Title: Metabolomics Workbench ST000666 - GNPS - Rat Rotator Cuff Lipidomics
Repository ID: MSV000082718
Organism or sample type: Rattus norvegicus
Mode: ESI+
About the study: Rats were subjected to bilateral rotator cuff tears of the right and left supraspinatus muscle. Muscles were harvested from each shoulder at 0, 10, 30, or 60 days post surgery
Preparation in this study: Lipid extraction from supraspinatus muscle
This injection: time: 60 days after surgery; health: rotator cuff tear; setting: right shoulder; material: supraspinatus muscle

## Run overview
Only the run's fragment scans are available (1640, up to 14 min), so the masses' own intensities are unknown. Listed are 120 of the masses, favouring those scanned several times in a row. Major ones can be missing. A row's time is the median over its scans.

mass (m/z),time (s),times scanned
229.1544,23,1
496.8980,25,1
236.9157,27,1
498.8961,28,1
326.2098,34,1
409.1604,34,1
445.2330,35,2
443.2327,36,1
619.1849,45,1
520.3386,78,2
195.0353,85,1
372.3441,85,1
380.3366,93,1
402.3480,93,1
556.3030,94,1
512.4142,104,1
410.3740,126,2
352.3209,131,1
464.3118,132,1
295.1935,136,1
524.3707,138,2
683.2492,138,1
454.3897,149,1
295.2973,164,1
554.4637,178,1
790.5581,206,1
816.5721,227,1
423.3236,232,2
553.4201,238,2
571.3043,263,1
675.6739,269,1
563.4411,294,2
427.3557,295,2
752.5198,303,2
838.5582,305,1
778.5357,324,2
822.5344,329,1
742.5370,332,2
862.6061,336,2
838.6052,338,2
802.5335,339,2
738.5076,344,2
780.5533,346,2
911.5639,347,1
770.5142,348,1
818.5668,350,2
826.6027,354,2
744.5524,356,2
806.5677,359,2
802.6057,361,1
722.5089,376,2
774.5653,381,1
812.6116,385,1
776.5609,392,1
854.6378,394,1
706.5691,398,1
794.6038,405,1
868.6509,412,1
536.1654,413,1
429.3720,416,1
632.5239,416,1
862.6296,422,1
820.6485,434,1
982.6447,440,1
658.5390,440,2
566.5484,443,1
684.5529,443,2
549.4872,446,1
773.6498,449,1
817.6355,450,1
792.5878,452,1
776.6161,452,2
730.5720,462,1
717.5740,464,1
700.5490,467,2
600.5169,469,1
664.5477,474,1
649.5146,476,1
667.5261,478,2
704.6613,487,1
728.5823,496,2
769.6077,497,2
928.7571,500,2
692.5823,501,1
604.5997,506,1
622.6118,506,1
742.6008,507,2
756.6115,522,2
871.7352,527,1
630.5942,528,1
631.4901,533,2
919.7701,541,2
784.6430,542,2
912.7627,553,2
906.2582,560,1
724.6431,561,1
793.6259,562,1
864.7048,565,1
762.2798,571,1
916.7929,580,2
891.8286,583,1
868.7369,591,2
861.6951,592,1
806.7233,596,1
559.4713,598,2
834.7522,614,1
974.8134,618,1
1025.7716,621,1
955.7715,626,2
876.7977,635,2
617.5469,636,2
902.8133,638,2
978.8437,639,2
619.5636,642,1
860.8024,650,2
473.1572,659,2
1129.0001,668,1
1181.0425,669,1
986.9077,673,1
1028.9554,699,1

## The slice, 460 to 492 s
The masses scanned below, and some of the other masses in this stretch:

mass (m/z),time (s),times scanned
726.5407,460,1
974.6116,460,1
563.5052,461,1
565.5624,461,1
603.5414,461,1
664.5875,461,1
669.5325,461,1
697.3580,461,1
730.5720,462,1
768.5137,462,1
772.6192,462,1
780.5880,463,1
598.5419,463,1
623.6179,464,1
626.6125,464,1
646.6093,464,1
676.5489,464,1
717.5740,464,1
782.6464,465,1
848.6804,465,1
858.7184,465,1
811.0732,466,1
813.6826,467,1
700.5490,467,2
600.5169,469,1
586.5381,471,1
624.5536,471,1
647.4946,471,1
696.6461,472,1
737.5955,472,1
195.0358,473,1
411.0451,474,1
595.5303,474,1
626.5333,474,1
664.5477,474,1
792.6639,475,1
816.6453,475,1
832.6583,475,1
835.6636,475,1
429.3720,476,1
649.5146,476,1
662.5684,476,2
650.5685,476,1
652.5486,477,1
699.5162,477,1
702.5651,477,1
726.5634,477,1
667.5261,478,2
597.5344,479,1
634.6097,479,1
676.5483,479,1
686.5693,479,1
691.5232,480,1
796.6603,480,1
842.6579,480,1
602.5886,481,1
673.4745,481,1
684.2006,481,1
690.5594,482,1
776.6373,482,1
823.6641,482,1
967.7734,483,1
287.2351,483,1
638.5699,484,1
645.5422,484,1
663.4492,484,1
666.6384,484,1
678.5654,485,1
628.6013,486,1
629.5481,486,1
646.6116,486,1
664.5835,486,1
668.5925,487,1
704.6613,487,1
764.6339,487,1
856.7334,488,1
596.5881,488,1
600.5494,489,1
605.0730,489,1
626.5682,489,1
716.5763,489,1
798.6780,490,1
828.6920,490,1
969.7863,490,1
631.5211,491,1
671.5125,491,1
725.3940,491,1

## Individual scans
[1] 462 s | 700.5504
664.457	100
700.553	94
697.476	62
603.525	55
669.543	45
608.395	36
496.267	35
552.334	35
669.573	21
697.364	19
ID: Best ion formula, uncertain: C43H74NO6+. This scan alone may not settle the call. Much of the strong signal is not assigned to this ion.

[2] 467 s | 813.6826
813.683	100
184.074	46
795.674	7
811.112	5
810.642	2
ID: SM 42:2;O2, C47H93N2O6P, [M+H]+; sphingomyelin by its class-specific fragments.
Fragment ions: 184.074 C5H15NO4P+; 795.674 C47H92N2O5P+; 813.683 C47H94N2O6P+ (precursor)

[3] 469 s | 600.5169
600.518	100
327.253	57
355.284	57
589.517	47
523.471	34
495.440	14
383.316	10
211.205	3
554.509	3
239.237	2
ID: Likely formula C35H66O6 ([M+NH4]+, ion C35H70NO6+). (p = 0.96). Likely class: Glycerolipids.
Fragment ions: 211.205 C14H27O+; 239.237 C16H31O+; 327.253 C19H35O4+; 355.284 C21H39O4+; 383.316 C23H43O4+; 495.440 C31H59O4+; 523.471 C33H63O4+; 600.518 C35H70NO6+ (precursor)

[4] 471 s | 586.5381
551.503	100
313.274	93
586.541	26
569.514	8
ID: Lipid: DG 16:0_16:0 (C35H68O5, [M+NH4]+).
Fragment ions: 313.274 C19H37O3+; 551.503 C35H67O4+; 569.514 C35H69O5+; 586.541 C35H72NO5+ (precursor)

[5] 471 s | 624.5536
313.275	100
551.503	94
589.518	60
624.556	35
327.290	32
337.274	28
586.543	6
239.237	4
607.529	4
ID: Lipid: DG 35:2 (C38H70O5, [M+NH4]+). Only the total of carbons and double bonds is known.
Fragment ions: 239.237 C16H31O+; 313.275 C19H37O3+; 327.290 C20H39O3+; 337.274 C21H37O3+; 551.503 C35H67O4+; 586.543 C35H72NO5+; 589.518 C38H69O4+; 607.529 C38H71O5+; 624.556 C38H74NO5+ (precursor)

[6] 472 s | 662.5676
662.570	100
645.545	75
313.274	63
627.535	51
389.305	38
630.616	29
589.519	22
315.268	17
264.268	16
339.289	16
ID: Composition C41H76NO5+; not identified further. (p = 1.00). Likely class: Glycerolipids.
Fragment ions: 264.268 C18H34N+; 313.274 C19H37O3+; 315.268 C22H35O+; 339.289 C21H39O3+; 389.305 C25H41O3+; 589.519 C38H69O4+; 627.535 C41H71O4+; 645.545 C41H73O5+; 662.570 C41H76NO5+ (precursor)

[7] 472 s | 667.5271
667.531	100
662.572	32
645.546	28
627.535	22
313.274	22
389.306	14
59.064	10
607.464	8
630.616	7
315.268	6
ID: Best ion formula, uncertain: C41H72NaO5+.

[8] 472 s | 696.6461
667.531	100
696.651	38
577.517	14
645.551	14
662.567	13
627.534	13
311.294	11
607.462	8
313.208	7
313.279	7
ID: Likely inorganic or metal-containing ion. (p = 0.80)

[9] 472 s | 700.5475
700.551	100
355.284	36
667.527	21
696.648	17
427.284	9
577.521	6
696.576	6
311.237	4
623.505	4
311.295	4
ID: Best ion formula, uncertain: C43H74NO6+.
Fragment ions: 311.237 C22H31O+; 311.295 C20H39O2+; 355.284 C21H39O4+; 427.284 C27H39O4+; 577.521 C37H69O4+; 623.505 C41H67O4+; 700.551 C43H74NO6+ (precursor)

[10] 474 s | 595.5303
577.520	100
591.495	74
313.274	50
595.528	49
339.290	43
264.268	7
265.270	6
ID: Best ion formula, uncertain: C37H71O5+.
Fragment ions: 313.274 C19H37O3+; 339.290 C21H39O3+; 577.520 C37H69O4+; 595.528 C37H71O5+ (precursor)

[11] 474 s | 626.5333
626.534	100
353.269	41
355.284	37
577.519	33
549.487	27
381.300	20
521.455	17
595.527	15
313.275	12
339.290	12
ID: Composition C37H72NO6+; not identified further. (p = 0.98). Likely class: Glycerolipids.
Fragment ions: 313.275 C19H37O3+; 339.290 C21H39O3+; 353.269 C21H37O4+; 355.284 C21H39O4+; 381.300 C23H41O4+; 521.455 C33H61O4+; 549.487 C35H65O4+; 626.534 C37H72NO6+ (precursor)

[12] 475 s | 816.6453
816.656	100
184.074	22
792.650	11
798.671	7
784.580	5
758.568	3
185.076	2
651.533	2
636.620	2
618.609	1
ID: phosphatidylcholine; PC 38:1; C46H90NO8P; [M+H]+.
Fragment ions: 184.074 C5H15NO4P+; 758.568 C42H81NO8P+; 816.656 C46H91NO8P+ (precursor)

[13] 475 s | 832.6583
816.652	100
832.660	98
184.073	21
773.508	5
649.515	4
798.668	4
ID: Composition C48H91NNaO8+; not identified further. This ion alone may not settle the call.

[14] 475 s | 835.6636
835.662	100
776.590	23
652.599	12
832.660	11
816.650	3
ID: Probably SM 42:2;O2, C47H93N2O6P, as [M+Na]+. (p = 0.81).
Fragment ions: 776.590 C44H84NNaO6P+; 835.662 C47H93N2NaO6P+ (precursor)

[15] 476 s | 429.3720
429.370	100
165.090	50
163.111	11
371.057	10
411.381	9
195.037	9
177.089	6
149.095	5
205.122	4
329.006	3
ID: Composition C29H49O2+; not identified further.

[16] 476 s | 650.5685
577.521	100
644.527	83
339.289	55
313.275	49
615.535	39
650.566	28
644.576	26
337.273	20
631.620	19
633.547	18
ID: Best ion formula, uncertain: C40H76NO5+.
Fragment ions: 313.275 C19H37O3+; 337.273 C21H37O3+; 339.289 C21H39O3+; 577.521 C37H69O4+; 615.535 C40H71O4+; 633.547 C40H73O5+; 650.566 C40H76NO5+ (precursor)

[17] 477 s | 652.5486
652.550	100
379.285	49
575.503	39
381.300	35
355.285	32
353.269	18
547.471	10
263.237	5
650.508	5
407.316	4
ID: Best ion formula, uncertain: C39H74NO6+.
Fragment ions: 263.237 C18H31O+; 353.269 C21H37O4+; 355.285 C21H39O4+; 379.285 C23H39O4+; 381.300 C23H41O4+; 407.316 C25H43O4+; 547.471 C35H63O4+; 575.503 C37H67O4+; 652.550 C39H74NO6+ (precursor)

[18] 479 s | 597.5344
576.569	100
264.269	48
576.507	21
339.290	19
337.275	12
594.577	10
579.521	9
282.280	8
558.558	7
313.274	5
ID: Composition C37H71O5+; not identified further. The selected precursor is its M+2 isotope peak.

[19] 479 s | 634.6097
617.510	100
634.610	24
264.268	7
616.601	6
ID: Best ion formula, uncertain: C41H80NO3+. Much of the strong signal is not assigned to this ion.

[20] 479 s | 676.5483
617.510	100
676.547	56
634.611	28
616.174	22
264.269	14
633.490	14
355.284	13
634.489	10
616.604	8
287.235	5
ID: Best ion formula, uncertain: C41H74NO6+.

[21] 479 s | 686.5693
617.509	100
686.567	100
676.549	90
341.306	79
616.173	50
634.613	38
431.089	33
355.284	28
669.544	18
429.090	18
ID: [M+NH4]+ of DG 18:0_22:6, C43H72O5 (rule-based lipid annotation).
Fragment ions: 341.306 C21H41O3+; 355.284 C21H39O4+; 669.544 C43H73O5+; 686.567 C43H76NO5+ (precursor)

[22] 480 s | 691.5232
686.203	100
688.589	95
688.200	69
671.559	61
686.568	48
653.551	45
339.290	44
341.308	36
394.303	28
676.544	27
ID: Elutes with scan 21, and the two masses fit one molecule, C43H72O5, as [M+NH4]+ there and [M+Na]+ here. So this ion is probably C43H72NaO5+.

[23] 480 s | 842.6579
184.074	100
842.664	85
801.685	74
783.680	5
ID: Likely formula C48H92NO8P ([M+H]+, ion C48H93NO8P+). (p = 0.82). Likely class: Glycerophospholipids.
Fragment ions: 184.074 C5H15NO4P+; 842.664 C48H93NO8P+ (precursor)

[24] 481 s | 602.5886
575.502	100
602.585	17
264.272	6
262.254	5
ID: Best ion formula, uncertain: C40H76NO2+. This scan alone may not settle the call. Much of the strong signal is not assigned to this ion.

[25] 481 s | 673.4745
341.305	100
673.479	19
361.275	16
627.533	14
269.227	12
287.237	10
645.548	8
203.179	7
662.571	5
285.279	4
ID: Formula candidates: C37H70O8P+ 0.13. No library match.

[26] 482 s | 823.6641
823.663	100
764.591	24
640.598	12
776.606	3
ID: Lipid SM 41:1;O2 (C46H93N2O6P, [M+Na]+); chains and positions are not fixed. (p = 0.92).
Fragment ions: 764.591 C43H84NNaO6P+; 823.663 C46H93N2NaO6P+ (precursor)

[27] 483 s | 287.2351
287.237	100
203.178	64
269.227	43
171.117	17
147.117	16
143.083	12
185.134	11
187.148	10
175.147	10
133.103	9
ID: Best ion formula, uncertain: C20H31O+. This scan alone may not settle the call.

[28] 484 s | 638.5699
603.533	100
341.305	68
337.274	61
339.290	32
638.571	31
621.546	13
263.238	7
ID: Lipid: DG 36:2 (C39H72O5, [M+NH4]+).
Fragment ions: 263.238 C18H31O+; 337.274 C21H37O3+; 339.290 C21H39O3+; 341.305 C21H41O3+; 603.533 C39H71O4+; 621.546 C39H73O5+; 638.571 C39H76NO5+ (precursor)

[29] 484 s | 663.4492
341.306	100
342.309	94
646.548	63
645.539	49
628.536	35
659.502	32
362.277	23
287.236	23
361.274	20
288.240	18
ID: Best ion formula, uncertain: C42H64O4P+.

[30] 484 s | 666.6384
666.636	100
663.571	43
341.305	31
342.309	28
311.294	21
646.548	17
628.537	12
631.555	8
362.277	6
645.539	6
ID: Best ion formula, uncertain: C42H84NO4+.

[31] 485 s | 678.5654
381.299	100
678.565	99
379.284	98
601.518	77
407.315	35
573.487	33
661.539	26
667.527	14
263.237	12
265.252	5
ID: Best ion formula, uncertain: C41H76NO6+.
Fragment ions: 263.237 C18H31O+; 265.252 C18H33O+; 379.284 C23H39O4+; 381.299 C23H41O4+; 407.315 C25H43O4+; 573.487 C37H65O4+; 601.518 C39H69O4+; 661.539 C41H73O6+; 678.565 C41H76NO6+ (precursor)

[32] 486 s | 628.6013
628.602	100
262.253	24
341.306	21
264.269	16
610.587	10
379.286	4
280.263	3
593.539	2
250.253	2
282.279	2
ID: Composition C42H78NO2+; not identified further. (p = 0.99).
Fragment ions: 250.253 C17H32N+; 262.253 C18H32N+; 264.269 C18H34N+; 280.263 C18H34NO+; 282.279 C18H36NO+; 628.602 C42H78NO2+ (precursor)

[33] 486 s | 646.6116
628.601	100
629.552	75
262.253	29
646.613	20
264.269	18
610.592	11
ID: Likely formula C42H79NO3 ([M+H]+, ion C42H80NO3+). (p = 0.95).
Fragment ions: 262.253 C18H32N+; 264.269 C18H34N+; 610.592 C42H76NO+; 628.601 C42H78NO2+; 646.613 C42H80NO3+ (precursor)

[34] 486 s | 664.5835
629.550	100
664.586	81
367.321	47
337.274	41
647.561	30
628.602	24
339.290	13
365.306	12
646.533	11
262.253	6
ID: DG 18:2_20:1, C41H74O5, [M+NH4]+; diacylglycerol by its class-specific fragments.
Fragment ions: 262.253 C18H32N+; 337.274 C21H37O3+; 339.290 C21H39O3+; 365.306 C23H41O3+; 367.321 C23H43O3+; 629.550 C41H73O4+; 647.561 C41H75O5+; 664.586 C41H78NO5+ (precursor)

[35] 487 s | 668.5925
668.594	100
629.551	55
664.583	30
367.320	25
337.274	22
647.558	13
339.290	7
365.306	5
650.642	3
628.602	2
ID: Elutes with scan 33, and together they fit one molecule, C42H79NO3, as [M+H]+ there and [M+Na]+ here. So this ion is probably C42H79NNaO3+.

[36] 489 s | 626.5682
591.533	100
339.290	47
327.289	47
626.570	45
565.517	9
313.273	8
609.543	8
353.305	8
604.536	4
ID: diacylglycerol; DG 17:0_18:1; C38H72O5; [M+NH4]+.
Fragment ions: 313.273 C19H37O3+; 327.289 C20H39O3+; 339.290 C21H39O3+; 353.305 C22H41O3+; 565.517 C36H69O4+; 591.533 C38H71O4+; 609.543 C38H73O5+; 626.570 C38H76NO5+ (precursor)

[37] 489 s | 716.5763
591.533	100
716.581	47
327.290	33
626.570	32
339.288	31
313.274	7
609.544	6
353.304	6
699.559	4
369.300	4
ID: Formula candidates: C44H78NO6+ 0.20. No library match.

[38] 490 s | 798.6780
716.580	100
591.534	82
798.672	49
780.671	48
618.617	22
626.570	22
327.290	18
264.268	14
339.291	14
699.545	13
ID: Best ion formula, uncertain: C47H92NO8+. (p = 0.76).
Fragment ions: 264.268 C18H34N+; 327.290 C20H39O3+; 339.291 C21H39O3+; 591.534 C38H71O4+; 618.617 C41H80NO2+; 626.570 C38H76NO5+; 780.671 C47H90NO7+

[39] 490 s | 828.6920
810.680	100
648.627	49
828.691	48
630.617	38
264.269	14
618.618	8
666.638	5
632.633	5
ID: Composition C48H94NO9+; not identified further. (p = 1.00). Likely class: Sphingolipids.
Fragment ions: 264.269 C18H34N+; 618.618 C41H80NO2+; 630.617 C42H80NO2+; 632.633 C42H82NO2+; 648.627 C42H82NO3+; 666.638 C42H84NO4+; 810.680 C48H92NO8+; 828.691 C48H94NO9+ (precursor)

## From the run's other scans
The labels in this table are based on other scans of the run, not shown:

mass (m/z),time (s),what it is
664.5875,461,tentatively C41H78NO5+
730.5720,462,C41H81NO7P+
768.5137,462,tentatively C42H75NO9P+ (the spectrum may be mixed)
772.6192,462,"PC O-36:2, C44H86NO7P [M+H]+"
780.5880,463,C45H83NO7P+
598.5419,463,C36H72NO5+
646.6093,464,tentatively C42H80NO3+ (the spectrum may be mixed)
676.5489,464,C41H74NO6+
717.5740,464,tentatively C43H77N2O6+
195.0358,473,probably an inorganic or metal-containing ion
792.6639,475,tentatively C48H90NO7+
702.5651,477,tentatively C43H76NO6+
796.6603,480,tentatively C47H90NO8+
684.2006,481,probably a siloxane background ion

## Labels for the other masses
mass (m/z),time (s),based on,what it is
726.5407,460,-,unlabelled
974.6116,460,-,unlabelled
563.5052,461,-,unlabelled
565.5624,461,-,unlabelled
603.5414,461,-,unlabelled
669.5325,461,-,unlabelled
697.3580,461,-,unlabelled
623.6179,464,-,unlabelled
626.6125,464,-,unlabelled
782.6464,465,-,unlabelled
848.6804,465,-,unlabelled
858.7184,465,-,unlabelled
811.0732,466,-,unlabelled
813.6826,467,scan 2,"SM 42:2;O2, C47H93N2O6P [M+H]+"
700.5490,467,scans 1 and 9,tentatively C43H74NO6+ (the spectrum may be mixed)
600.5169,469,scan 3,probably C35H66O6 [M+NH4]+
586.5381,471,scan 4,"DG 16:0_16:0, C35H68O5 [M+NH4]+"
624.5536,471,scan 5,"DG 35:2, C38H70O5 [M+NH4]+"
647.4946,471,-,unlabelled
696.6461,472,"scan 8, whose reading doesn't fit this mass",unlabelled
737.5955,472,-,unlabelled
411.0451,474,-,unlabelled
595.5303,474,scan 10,tentatively C37H71O5+
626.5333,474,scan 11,C37H72NO6+
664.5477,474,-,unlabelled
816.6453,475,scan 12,"PC 38:1, C46H90NO8P [M+H]+"
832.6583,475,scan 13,probably C48H91NNaO8+
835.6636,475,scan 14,"likely SM 42:2;O2, C47H93N2O6P [M+Na]+"
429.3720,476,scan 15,probably C29H49O2+
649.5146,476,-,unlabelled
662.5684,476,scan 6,C41H76NO5+
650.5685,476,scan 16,tentatively C40H76NO5+
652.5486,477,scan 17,tentatively C39H74NO6+
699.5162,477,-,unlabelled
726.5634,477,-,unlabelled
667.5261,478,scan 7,tentatively C41H72NaO5+
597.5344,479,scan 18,perhaps an isotope peak of C37H71O5+
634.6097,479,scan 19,tentatively C41H80NO3+ (the spectrum may be mixed)
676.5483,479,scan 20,tentatively C41H74NO6+
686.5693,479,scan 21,"DG 18:0_22:6, C43H72O5 [M+NH4]+"
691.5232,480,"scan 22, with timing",probably [M+Na]+ of the molecule that gives 686.5693 (DG 18:0_22:6)
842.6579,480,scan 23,probably C48H92NO8P [M+H]+
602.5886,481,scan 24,tentatively C40H76NO2+ (the spectrum may be mixed)
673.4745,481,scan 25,unlabelled
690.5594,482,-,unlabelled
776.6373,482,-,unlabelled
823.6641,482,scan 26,"SM 41:1;O2, C46H93N2O6P [M+Na]+"
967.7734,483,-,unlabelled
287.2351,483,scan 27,tentatively C20H31O+
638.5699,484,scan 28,"DG 36:2, C39H72O5 [M+NH4]+"
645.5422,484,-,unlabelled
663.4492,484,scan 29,tentatively C42H64O4P+
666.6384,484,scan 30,tentatively C42H84NO4+
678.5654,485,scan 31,tentatively C41H76NO6+
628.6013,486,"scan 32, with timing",probably [M+H-H2O]+ of the molecule that gives 646.6116 (C42H79NO3)
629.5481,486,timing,probably [M+H-H2O]+ of the molecule that gives 664.5835 (DG 18:2_20:1)
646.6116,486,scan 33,probably C42H79NO3 [M+H]+
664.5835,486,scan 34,"DG 18:2_20:1, C41H74O5 [M+NH4]+"
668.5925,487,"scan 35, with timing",probably [M+Na]+ of the molecule that gives 646.6116 (C42H79NO3)
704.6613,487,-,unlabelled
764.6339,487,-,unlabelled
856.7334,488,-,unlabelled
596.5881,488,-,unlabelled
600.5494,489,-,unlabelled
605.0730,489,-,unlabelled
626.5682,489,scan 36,"DG 17:0_18:1, C38H72O5 [M+NH4]+"
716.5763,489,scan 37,unlabelled
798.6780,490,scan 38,tentatively C47H92NO8+
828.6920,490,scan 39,C48H94NO9+
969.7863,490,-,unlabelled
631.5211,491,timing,probably [M+Na]+ of the molecule that gives 626.5682 (DG 17:0_18:1)
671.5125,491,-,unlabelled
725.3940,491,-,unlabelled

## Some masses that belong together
- At 479 s, 2 masses probably come from one molecule, DG 18:0_22:6 (C43H72O5): 686.5693 [M+NH4]+ and 691.5232 [M+Na]+.
- At 486 s, 3 masses probably come from one molecule, C42H79NO3: 646.6116 [M+H]+, 668.5925 [M+Na]+ and 628.6013 [M+H-H2O]+.
- At 486 s, 2 masses probably come from one molecule, DG 18:2_20:1 (C41H74O5): 664.5835 [M+NH4]+ and 629.5481 [M+H-H2O]+.
- At 489 s, 2 masses probably come from one molecule, DG 17:0_18:1 (C38H72O5): 626.5682 [M+NH4]+ and 631.5211 [M+Na]+.